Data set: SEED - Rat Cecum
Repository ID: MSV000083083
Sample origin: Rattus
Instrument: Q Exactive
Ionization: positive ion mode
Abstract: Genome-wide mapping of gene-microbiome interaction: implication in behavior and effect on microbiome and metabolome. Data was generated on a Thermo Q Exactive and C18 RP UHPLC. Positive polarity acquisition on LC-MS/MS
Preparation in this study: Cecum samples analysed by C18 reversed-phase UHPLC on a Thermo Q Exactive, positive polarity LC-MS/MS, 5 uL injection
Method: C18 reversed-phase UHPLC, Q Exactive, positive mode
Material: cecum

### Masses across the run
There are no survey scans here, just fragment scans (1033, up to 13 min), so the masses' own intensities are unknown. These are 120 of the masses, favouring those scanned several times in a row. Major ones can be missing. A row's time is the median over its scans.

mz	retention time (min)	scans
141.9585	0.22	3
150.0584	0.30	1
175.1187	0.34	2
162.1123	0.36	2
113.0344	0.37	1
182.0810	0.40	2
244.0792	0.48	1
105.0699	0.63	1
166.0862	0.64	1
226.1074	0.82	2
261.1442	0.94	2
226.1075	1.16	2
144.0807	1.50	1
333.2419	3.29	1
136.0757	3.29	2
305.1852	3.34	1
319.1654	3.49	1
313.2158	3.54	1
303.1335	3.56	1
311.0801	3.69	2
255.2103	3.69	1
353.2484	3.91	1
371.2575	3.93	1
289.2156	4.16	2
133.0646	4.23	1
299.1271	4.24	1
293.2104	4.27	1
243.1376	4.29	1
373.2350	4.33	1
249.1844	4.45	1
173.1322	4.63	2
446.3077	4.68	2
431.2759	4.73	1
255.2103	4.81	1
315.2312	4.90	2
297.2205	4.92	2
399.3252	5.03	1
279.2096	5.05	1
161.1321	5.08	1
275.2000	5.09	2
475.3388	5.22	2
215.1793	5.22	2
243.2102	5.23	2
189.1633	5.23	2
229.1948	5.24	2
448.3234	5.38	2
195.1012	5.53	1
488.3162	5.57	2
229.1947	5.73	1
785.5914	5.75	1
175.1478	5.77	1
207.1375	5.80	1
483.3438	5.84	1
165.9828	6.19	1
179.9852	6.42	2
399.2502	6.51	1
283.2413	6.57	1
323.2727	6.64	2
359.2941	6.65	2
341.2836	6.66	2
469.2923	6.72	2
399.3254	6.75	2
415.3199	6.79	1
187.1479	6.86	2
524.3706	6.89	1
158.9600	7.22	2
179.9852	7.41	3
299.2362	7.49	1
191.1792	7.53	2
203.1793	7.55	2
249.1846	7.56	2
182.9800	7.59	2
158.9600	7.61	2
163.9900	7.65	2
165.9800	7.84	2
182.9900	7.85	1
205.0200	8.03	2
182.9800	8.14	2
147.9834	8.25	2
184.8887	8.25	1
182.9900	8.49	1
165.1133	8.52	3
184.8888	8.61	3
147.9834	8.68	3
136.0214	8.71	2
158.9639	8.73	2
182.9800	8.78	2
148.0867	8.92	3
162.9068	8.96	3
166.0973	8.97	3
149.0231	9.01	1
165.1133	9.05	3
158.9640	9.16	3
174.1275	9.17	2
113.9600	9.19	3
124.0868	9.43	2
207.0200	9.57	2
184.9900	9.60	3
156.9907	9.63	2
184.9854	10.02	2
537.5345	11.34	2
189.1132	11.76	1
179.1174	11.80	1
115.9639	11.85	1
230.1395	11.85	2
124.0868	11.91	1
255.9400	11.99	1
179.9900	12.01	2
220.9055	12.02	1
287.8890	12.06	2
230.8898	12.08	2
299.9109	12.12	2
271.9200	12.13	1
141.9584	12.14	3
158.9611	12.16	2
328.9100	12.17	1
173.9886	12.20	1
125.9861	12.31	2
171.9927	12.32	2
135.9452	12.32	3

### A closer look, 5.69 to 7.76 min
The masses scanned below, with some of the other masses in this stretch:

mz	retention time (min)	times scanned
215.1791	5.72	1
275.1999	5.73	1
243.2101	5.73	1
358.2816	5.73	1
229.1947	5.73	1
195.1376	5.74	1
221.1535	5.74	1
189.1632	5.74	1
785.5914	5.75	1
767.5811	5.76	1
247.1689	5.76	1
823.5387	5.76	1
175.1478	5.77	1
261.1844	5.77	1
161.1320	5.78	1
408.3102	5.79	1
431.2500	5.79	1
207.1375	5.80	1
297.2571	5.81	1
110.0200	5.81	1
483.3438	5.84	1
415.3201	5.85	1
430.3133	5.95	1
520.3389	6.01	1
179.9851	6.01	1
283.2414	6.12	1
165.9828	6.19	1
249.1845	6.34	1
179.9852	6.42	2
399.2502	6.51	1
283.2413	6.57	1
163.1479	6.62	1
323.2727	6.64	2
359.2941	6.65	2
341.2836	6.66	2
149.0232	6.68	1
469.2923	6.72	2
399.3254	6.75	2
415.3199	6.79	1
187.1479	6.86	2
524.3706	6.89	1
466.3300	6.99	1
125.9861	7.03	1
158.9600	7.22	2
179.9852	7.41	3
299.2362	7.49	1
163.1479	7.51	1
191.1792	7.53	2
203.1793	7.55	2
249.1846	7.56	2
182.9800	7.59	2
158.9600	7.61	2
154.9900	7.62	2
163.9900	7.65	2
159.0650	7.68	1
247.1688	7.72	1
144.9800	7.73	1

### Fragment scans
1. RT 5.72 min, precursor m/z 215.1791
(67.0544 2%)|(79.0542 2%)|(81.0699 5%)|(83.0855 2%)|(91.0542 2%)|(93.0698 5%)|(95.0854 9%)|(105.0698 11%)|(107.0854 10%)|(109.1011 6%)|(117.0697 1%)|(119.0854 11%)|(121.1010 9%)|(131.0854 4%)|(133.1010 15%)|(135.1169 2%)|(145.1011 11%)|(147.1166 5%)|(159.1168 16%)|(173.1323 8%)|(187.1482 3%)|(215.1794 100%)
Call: The ion is C16H23+.
Peak assignments: 67.0544 C5H7+ | 79.0542 C6H7+ | 81.0699 C6H9+ | 83.0855 C6H11+ | 91.0542 C7H7+ | 93.0698 C7H9+ | 95.0854 C7H11+ | 105.0698 C8H9+ | 107.0854 C8H11+ | 109.1011 C8H13+ | 117.0697 C9H9+ (loss of C7H14) | 119.0854 C9H11+ (loss of C7H12) | 121.1010 C9H13+ (loss of C7H10) | 131.0854 C10H11+ (loss of C6H12) | 133.1010 C10H13+ (loss of C6H10) | 135.1169 C10H15+ (loss of C6H8) | 145.1011 C11H13+ (loss of C5H10) | 147.1166 C11H15+ (loss of C5H8) | 159.1168 C12H15+ (loss of C4H8) | 173.1323 C13H17+ (loss of C3H6) | 187.1482 C14H19+ (loss of C2H4) | 215.1794 precursor

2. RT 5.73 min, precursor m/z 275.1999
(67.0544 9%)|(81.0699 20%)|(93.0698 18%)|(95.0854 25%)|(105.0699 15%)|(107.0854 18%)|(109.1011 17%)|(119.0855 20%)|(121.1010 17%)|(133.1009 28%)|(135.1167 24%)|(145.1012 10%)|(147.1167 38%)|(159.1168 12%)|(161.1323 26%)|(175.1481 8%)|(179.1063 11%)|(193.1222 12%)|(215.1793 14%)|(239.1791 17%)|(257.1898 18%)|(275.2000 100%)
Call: The ion is C18H27O2+.
Peak assignments: 67.0544 C5H7+ | 81.0699 C6H9+ | 93.0698 C7H9+ | 95.0854 C7H11+ | 105.0699 C8H9+ | 107.0854 C8H11+ | 109.1011 C8H13+ | 119.0855 C9H11+ | 121.1010 C9H13+ | 133.1009 C10H13+ | 135.1167 C10H15+ | 145.1012 C11H13+ | 147.1167 C11H15+ | 159.1168 C12H15+ | 161.1323 C12H17+ | 175.1481 C13H19+ | 179.1063 C11H15O2+ (loss of C7H12) | 193.1222 C12H17O2+ (loss of C6H10) | 215.1793 C16H23+ (loss of C2H4O2) | 239.1791 C18H23+ (loss of 2 H2O) | 257.1898 C18H25O+ (loss of H2O) | 275.2000 precursor

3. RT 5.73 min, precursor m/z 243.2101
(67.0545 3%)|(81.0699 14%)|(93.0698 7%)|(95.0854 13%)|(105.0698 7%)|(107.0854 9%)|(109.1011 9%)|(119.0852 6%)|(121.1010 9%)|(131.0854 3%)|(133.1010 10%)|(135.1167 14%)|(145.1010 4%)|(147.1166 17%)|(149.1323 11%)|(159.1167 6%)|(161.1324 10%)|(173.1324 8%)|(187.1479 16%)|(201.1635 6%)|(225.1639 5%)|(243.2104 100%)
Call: The ion is C18H27+.
Peak assignments: 67.0545 C5H7+ | 81.0699 C6H9+ | 93.0698 C7H9+ | 95.0854 C7H11+ | 105.0698 C8H9+ | 107.0854 C8H11+ | 109.1011 C8H13+ | 119.0852 C9H11+ | 121.1010 C9H13+ | 131.0854 C10H11+ | 133.1010 C10H13+ | 135.1167 C10H15+ | 145.1010 C11H13+ (loss of C7H14) | 147.1166 C11H15+ (loss of C7H12) | 149.1323 C11H17+ (loss of C7H10) | 159.1167 C12H15+ (loss of C6H12) | 161.1324 C12H17+ (loss of C6H10) | 173.1324 C13H17+ (loss of C5H10) | 187.1479 C14H19+ (loss of C4H8) | 201.1635 C15H21+ (loss of C3H6) | 243.2104 precursor

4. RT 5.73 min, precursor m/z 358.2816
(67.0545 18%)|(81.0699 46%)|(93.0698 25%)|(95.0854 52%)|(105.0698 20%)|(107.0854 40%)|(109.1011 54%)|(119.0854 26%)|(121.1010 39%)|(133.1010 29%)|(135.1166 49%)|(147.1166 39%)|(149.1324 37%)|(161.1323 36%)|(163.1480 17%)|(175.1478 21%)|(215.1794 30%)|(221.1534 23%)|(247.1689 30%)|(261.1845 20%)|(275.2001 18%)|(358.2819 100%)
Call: Small ions: 163.1480 C12H19+, 161.1323 C12H17+, 149.1324 C11H17+, 147.1166 C11H15+, 135.1166 C10H15+, 133.1010 C10H13+, 121.1010 C9H13+, 119.0854 C9H11+, 109.1011 C8H13+, 107.0854 C8H11+, 105.0698 C8H9+, 95.0854 C7H11+, 93.0698 C7H9+, 81.0699 C6H9+, 67.0545 C5H7+.

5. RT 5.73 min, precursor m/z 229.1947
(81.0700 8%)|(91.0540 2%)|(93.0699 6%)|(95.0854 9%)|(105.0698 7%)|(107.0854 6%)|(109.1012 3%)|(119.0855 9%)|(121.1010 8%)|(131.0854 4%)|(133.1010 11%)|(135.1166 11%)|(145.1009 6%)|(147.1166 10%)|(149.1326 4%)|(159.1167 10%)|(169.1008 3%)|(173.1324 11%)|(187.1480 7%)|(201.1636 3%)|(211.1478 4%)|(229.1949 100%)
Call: The ion is C17H25+.
Peak assignments: 81.0700 C6H9+ | 91.0540 C7H7+ | 93.0699 C7H9+ | 95.0854 C7H11+ | 105.0698 C8H9+ | 107.0854 C8H11+ | 109.1012 C8H13+ | 119.0855 C9H11+ | 121.1010 C9H13+ | 131.0854 C10H11+ (loss of C7H14) | 133.1010 C10H13+ (loss of C7H12) | 135.1166 C10H15+ (loss of C7H10) | 145.1009 C11H13+ (loss of C6H12) | 147.1166 C11H15+ (loss of C6H10) | 149.1326 C11H17+ (loss of C6H8) | 159.1167 C12H15+ (loss of C5H10) | 173.1324 C13H17+ (loss of C4H8) | 187.1480 C14H19+ (loss of C3H6) | 201.1636 C15H21+ (loss of C2H4) | 229.1949 precursor

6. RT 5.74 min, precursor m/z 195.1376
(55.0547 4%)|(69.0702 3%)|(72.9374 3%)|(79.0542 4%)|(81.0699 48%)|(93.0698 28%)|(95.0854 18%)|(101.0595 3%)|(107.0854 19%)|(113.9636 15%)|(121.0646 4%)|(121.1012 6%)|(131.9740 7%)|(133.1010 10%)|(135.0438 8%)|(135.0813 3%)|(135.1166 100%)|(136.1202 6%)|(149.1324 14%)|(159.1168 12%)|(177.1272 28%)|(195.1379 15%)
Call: The ion is C12H19O2+. Class: Lactones.
Peak assignments: 79.0542 C6H7+ | 81.0699 C6H9+ | 93.0698 C7H9+ | 95.0854 C7H11+ | 107.0854 C8H11+ (loss of C4H8O2) | 121.0646 C8H9O+ (loss of C4H10O) | 121.1012 C9H13+ (loss of C3H6O2) | 133.1010 C10H13+ (loss of C2H6O2) | 135.1166 C10H15+ (loss of C2H4O2) | 149.1324 C11H17+ (loss of CH2O2) | 159.1168 C12H15+ (loss of 2 H2O) | 177.1272 C12H17O+ (loss of H2O) | 195.1379 precursor

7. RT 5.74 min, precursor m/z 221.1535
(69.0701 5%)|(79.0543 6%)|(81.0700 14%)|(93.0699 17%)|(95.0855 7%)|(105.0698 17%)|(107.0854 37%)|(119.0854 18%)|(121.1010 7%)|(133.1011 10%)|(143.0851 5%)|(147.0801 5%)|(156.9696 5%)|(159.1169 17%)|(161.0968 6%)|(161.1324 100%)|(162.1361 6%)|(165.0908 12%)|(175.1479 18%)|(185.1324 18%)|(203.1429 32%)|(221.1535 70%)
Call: The ion is C14H21O2+.
Peak assignments: 69.0701 C5H9+ | 79.0543 C6H7+ | 81.0700 C6H9+ | 93.0699 C7H9+ | 95.0855 C7H11+ | 105.0698 C8H9+ | 107.0854 C8H11+ | 119.0854 C9H11+ | 121.1010 C9H13+ | 133.1011 C10H13+ (loss of C4H8O2) | 143.0851 C11H11+ | 147.0801 C10H11O+ (loss of C4H10O) | 159.1169 C12H15+ (loss of C2H6O2) | 161.0968 C11H13O+ (loss of C3H8O) | 161.1324 C12H17+ (loss of C2H4O2) | 165.0908 C10H13O2+ (loss of C4H8) | 175.1479 C13H19+ (loss of CH2O2) | 185.1324 C14H17+ (loss of 2 H2O) | 203.1429 C14H19O+ (loss of H2O) | 221.1535 precursor

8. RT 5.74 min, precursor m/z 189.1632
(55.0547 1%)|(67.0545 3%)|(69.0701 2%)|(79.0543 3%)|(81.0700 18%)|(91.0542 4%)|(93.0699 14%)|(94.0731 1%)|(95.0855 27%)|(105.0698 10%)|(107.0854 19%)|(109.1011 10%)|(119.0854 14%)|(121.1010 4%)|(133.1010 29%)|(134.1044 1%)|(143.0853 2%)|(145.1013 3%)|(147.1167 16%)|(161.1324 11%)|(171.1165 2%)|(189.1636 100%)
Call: The ion is C14H21+.
Peak assignments: 55.0547 C4H7+ | 67.0545 C5H7+ | 69.0701 C5H9+ | 79.0543 C6H7+ | 81.0700 C6H9+ | 91.0542 C7H7+ (loss of C7H14) | 93.0699 C7H9+ (loss of C7H12) | 95.0855 C7H11+ (loss of C7H10) | 105.0698 C8H9+ (loss of C6H12) | 107.0854 C8H11+ (loss of C6H10) | 109.1011 C8H13+ (loss of C6H8) | 119.0854 C9H11+ (loss of C5H10) | 121.1010 C9H13+ (loss of C5H8) | 133.1010 C10H13+ (loss of C4H8) | 145.1013 C11H13+ (loss of C3H8) | 147.1167 C11H15+ (loss of C3H6) | 161.1324 C12H17+ (loss of C2H4) | 189.1636 precursor

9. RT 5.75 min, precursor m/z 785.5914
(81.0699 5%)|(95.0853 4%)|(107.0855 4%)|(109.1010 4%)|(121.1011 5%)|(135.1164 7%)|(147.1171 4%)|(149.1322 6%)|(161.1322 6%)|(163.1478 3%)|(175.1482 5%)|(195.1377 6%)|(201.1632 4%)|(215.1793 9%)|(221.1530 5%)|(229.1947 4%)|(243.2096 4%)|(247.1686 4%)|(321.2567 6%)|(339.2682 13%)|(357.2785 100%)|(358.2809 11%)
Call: The ion is C48H81O8+.
Peak assignments: 81.0699 C6H9+ | 107.0855 C8H11+ | 121.1011 C9H13+ | 135.1164 C10H15+ | 149.1322 C11H17+ | 161.1322 C12H17+ | 175.1482 C13H19+ | 195.1377 C12H19O2+ | 215.1793 C16H23+ | 221.1530 C14H21O2+ | 229.1947 C17H25+ | 243.2096 C18H27+ | 321.2567 C24H33+ | 339.2682 C24H35O+ | 357.2785 C24H37O2+

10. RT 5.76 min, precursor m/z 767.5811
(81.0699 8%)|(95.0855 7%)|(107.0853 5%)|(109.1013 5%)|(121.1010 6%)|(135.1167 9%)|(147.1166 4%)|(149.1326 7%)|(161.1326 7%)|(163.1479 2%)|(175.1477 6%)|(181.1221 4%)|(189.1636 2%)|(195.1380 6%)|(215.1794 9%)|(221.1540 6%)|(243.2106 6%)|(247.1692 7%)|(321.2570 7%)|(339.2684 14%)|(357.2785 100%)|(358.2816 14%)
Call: [M+H]+ of C48H78O7; a weak lead is CC(CCC(=O)OC1CCC2(C)C(CCC3C2CC(O)C2(C)C(C(C)CCC(=O)O)CCC32)C1)C1CCC2C3CCC4CC(O)CCC4(C)C3CC(O)C12C or something close to it.
Peak assignments: 81.0699 C6H9+ | 95.0855 C7H11+ | 107.0853 C8H11+ | 109.1013 C8H13+ | 121.1010 C9H13+ | 135.1167 C10H15+ | 149.1326 C11H17+ | 161.1326 C12H17+ | 175.1477 C13H19+ | 181.1221 C11H17O2+ | 195.1380 C12H19O2+ | 215.1794 C16H23+ | 221.1540 C14H21O2+ | 243.2106 C18H27+ | 247.1692 C16H23O2+ | 321.2570 C24H33+ | 339.2684 C24H35O+ | 357.2785 C24H37O2+

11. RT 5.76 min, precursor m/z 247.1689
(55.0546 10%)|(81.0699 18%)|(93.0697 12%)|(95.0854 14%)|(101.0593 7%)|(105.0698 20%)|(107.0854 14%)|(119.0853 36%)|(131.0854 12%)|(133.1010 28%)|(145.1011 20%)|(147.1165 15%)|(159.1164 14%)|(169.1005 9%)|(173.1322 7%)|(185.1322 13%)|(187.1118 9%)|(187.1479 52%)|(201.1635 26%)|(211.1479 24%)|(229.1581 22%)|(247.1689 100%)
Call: The ion is C16H23O2+. Possibly formed in the source.
Peak assignments: 55.0546 C4H7+ | 81.0699 C6H9+ | 93.0697 C7H9+ | 95.0854 C7H11+ | 101.0593 C5H9O2+ | 105.0698 C8H9+ | 107.0854 C8H11+ | 119.0853 C9H11+ | 131.0854 C10H11+ | 133.1010 C10H13+ | 145.1011 C11H13+ | 147.1165 C11H15+ | 159.1164 C12H15+ (loss of C4H8O2) | 169.1005 C13H13+ | 173.1322 C13H17+ (loss of C3H6O2) | 185.1322 C14H17+ (loss of C2H6O2) | 187.1118 C13H15O+ (loss of C3H8O) | 187.1479 C14H19+ (loss of C2H4O2) | 201.1635 C15H21+ (loss of CH2O2) | 211.1479 C16H19+ (loss of 2 H2O) | 229.1581 C16H21O+ (loss of H2O) | 247.1689 precursor

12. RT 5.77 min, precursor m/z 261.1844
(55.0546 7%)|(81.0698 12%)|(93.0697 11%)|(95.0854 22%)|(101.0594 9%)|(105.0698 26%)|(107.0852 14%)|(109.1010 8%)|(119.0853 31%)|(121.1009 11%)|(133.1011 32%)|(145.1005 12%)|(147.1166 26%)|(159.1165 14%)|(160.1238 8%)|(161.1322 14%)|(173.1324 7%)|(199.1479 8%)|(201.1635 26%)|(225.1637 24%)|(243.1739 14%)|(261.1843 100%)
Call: The ion is C17H25O2+. Possibly formed in the source.
Peak assignments: 55.0546 C4H7+ | 81.0698 C6H9+ | 93.0697 C7H9+ | 95.0854 C7H11+ | 101.0594 C5H9O2+ | 105.0698 C8H9+ | 107.0852 C8H11+ | 109.1010 C8H13+ | 119.0853 C9H11+ | 121.1009 C9H13+ | 133.1011 C10H13+ | 145.1005 C11H13+ | 147.1166 C11H15+ | 159.1165 C12H15+ | 160.1238 C12H16+• | 161.1322 C12H17+ | 173.1324 C13H17+ (loss of C4H8O2) | 199.1479 C15H19+ (loss of C2H6O2) | 201.1635 C15H21+ (loss of C2H4O2) | 225.1637 C17H21+ (loss of 2 H2O) | 243.1739 C17H23O+ (loss of H2O) | 261.1843 precursor

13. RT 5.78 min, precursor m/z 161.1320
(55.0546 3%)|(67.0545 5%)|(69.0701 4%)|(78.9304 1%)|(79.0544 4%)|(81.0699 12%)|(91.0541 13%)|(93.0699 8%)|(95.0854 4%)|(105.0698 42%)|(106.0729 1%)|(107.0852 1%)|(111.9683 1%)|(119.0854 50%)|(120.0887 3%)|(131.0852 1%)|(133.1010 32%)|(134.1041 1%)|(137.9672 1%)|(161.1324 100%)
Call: The ion is C12H17+.
Peak assignments: 55.0546 C4H7+ | 67.0545 C5H7+ (loss of C7H10) | 69.0701 C5H9+ (loss of C7H8) | 79.0544 C6H7+ (loss of C6H10) | 81.0699 C6H9+ (loss of C6H8) | 91.0541 C7H7+ (loss of C5H10) | 93.0699 C7H9+ (loss of C5H8) | 95.0854 C7H11+ (loss of C5H6) | 105.0698 C8H9+ (loss of C4H8) | 119.0854 C9H11+ (loss of C3H6) | 133.1010 C10H13+ (loss of C2H4) | 161.1324 precursor

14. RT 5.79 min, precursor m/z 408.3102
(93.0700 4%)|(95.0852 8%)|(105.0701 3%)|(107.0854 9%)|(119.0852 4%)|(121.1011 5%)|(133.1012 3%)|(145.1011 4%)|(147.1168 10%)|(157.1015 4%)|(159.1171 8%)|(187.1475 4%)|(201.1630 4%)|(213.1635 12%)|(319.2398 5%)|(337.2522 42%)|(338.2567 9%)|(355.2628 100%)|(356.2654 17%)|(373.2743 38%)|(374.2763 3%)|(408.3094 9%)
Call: [M+NH4]+ of C24H38O4; a weak lead is 7alpha-hydroxy-3-oxo-5beta-cholan-24-oate, CC(CCC(=O)O)C1CCC2C3C(O)CC4CC(=O)CCC4(C)C3CCC12C or something close to it.
Peak assignments: 95.0852 C7H11+ | 107.0854 C8H11+ | 121.1011 C9H13+ | 147.1168 C11H15+ | 159.1171 C12H15+ | 187.1475 C14H19+ | 213.1635 C16H21+ | 337.2522 C24H33O+ | 355.2628 C24H35O2+ (loss of 2 H2O + NH3) | 373.2743 C24H37O3+ (loss of H2O + NH3) | 408.3094 precursor

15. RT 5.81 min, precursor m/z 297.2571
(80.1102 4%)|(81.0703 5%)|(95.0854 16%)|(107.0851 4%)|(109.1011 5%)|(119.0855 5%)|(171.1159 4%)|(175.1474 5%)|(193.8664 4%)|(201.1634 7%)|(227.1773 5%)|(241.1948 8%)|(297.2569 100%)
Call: Tentative composition C22H33+.
Peak assignments: 81.0703 C6H9+ | 95.0854 C7H11+ | 107.0851 C8H11+ | 109.1011 C8H13+ | 119.0855 C9H11+ | 171.1159 C13H15+ | 175.1474 C13H19+ | 201.1634 C15H21+ (loss of C7H12) | 241.1948 C18H25+ (loss of C4H8) | 297.2569 precursor

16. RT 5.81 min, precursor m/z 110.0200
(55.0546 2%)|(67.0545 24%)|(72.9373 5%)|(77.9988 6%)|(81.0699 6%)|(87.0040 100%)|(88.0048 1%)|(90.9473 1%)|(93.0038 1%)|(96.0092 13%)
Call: Unassigned.

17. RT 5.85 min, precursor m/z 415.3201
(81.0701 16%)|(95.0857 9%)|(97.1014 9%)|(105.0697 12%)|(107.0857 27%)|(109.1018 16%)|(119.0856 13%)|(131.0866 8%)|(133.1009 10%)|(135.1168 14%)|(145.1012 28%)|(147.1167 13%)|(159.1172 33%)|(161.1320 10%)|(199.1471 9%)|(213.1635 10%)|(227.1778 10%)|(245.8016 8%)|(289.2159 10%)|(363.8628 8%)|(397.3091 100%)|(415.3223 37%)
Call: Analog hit: Muricholic acid | CC(CCC(=O)O)C1CCC2C3C(O)C(O)C4CC(O)CCC4(C)C3CCC12C | [M+H-2H2O]+ | delta +42.0470 | +C3H6. 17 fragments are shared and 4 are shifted. Ion formula C27H43O3+. The scaffold is a hypothesis.
Peak assignments: 81.0701 C6H9+ | 95.0857 C7H11+ | 97.1014 C7H13+ | 105.0697 C8H9+ | 107.0857 C8H11+ | 109.1018 C8H13+ | 119.0856 C9H11+ | 133.1009 C10H13+ | 135.1168 C10H15+ | 145.1012 C11H13+ | 147.1167 C11H15+ | 159.1172 C12H15+ | 161.1320 C12H17+ | 199.1471 C15H19+ | 213.1635 C16H21+ | 397.3091 C27H41O2+ (loss of H2O) | 415.3223 precursor

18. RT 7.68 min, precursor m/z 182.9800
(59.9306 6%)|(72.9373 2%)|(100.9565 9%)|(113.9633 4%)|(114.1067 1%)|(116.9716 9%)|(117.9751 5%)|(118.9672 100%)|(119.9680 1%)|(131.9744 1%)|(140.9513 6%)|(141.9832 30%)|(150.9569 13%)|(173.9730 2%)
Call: Likely inorganic or metal-containing ion.

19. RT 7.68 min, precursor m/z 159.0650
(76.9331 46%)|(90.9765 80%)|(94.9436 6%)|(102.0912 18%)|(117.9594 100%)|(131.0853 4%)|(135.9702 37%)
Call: Likely inorganic or metal-containing ion.

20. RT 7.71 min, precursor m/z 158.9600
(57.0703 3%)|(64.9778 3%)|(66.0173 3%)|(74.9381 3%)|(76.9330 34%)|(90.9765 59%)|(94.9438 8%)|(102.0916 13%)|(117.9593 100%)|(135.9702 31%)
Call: Likely inorganic or metal-containing ion.

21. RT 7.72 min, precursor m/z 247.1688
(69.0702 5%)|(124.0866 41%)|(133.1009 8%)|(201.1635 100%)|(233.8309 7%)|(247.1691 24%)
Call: Likely formula C16H22O2 ([M+H]+, ion C16H23O2+).
Possible structures for C16H22O2 [M+H]+ (probability): 2-[4-[(1R,2R)-2-methylcyclohexyl]phenyl]propanoic acid, CC(C(=O)O)c1ccc(C2CCCCC2C)cc1 12% | CC1CC2CC1C1C2C2CC1C1(CCOC1=O)C2 10% | CC1CC2CC1C1C3CC(C21)C1(CCOC1=O)C3 6% | not listed 72%
Peak assignments: 69.0702 C5H9+ | 133.1009 C10H13+ | 201.1635 C15H21+ (loss of CH2O2) | 247.1691 precursor

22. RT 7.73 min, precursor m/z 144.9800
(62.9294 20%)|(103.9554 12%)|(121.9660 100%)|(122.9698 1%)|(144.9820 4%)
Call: Likely inorganic or metal-containing ion. A better scan would help confirm this.

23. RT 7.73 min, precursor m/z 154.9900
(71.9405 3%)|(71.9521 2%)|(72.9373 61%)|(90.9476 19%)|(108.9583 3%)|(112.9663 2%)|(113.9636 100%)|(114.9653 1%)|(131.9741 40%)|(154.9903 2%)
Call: Likely inorganic or metal-containing ion.

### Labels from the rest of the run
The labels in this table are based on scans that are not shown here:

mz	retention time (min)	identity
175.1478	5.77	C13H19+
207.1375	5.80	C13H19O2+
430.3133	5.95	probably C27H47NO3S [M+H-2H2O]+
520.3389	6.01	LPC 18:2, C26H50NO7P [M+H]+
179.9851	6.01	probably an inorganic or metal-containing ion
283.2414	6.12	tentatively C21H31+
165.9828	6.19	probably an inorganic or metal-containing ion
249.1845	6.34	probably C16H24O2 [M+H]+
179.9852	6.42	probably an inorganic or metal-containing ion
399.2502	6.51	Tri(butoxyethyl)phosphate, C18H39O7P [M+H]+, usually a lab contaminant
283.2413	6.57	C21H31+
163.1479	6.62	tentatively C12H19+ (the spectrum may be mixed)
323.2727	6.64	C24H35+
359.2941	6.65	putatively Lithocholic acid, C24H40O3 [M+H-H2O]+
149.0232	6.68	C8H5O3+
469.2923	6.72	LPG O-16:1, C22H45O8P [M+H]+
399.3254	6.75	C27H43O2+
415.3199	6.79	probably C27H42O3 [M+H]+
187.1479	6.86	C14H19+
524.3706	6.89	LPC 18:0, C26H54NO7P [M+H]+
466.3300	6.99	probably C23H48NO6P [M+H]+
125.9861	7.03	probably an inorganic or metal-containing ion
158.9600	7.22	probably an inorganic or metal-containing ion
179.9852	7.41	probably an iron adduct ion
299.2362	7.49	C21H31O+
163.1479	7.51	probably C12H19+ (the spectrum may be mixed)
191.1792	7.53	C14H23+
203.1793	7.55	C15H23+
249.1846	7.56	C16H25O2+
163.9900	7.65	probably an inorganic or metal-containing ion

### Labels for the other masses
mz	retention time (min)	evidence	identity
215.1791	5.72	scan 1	C16H23+
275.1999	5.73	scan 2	C18H27O2+
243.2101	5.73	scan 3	C18H27+
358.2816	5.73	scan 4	unknown
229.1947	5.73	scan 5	C17H25+
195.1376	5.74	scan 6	C12H19O2+
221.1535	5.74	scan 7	C14H21O2+
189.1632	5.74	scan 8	C14H21+
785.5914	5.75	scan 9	C48H81O8+
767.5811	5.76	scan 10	tentatively CC(CCC(=O)OC1CCC2(C)C(CCC3C2CC(O)C2(C)C(C(C)CCC(=O)O)CCC32)C1)C1CCC2C3CCC4CC(O)CCC4(C)C3CC(O)C12C or an isomer, C48H78O7 [M+H]+
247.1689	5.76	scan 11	C16H23O2+
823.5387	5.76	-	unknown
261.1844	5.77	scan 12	C17H25O2+
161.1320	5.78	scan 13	C12H17+
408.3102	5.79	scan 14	tentatively 7alpha-hydroxy-3-oxo-5beta-cholan-24-oate or an isomer, C24H38O4 [M+NH4]+
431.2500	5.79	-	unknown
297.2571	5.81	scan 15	tentatively C22H33+
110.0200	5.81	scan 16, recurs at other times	unknown (perhaps background, or a peak's tail)
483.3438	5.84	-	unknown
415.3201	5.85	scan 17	C27H43O3+
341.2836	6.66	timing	probably [M+H-2H2O]+ of the molecule that gives 359.2941 (putatively Lithocholic acid)
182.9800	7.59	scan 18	probably an inorganic or metal-containing ion
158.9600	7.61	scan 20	probably an inorganic or metal-containing ion
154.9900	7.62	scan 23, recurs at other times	probably an inorganic or metal-containing ion (perhaps background, or a peak's tail)
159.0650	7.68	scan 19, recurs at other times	probably an inorganic or metal-containing ion (perhaps background, or a peak's tail)
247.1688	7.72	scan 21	probably C16H22O2 [M+H]+
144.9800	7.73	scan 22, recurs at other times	probably an inorganic or metal-containing ion (perhaps background, or a peak's tail)

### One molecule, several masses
- At 6.65 min, 2 masses probably come from one molecule, putatively Lithocholic acid (C24H40O3): 359.2941 [M+H-H2O]+ and 341.2836 [M+H-2H2O]+.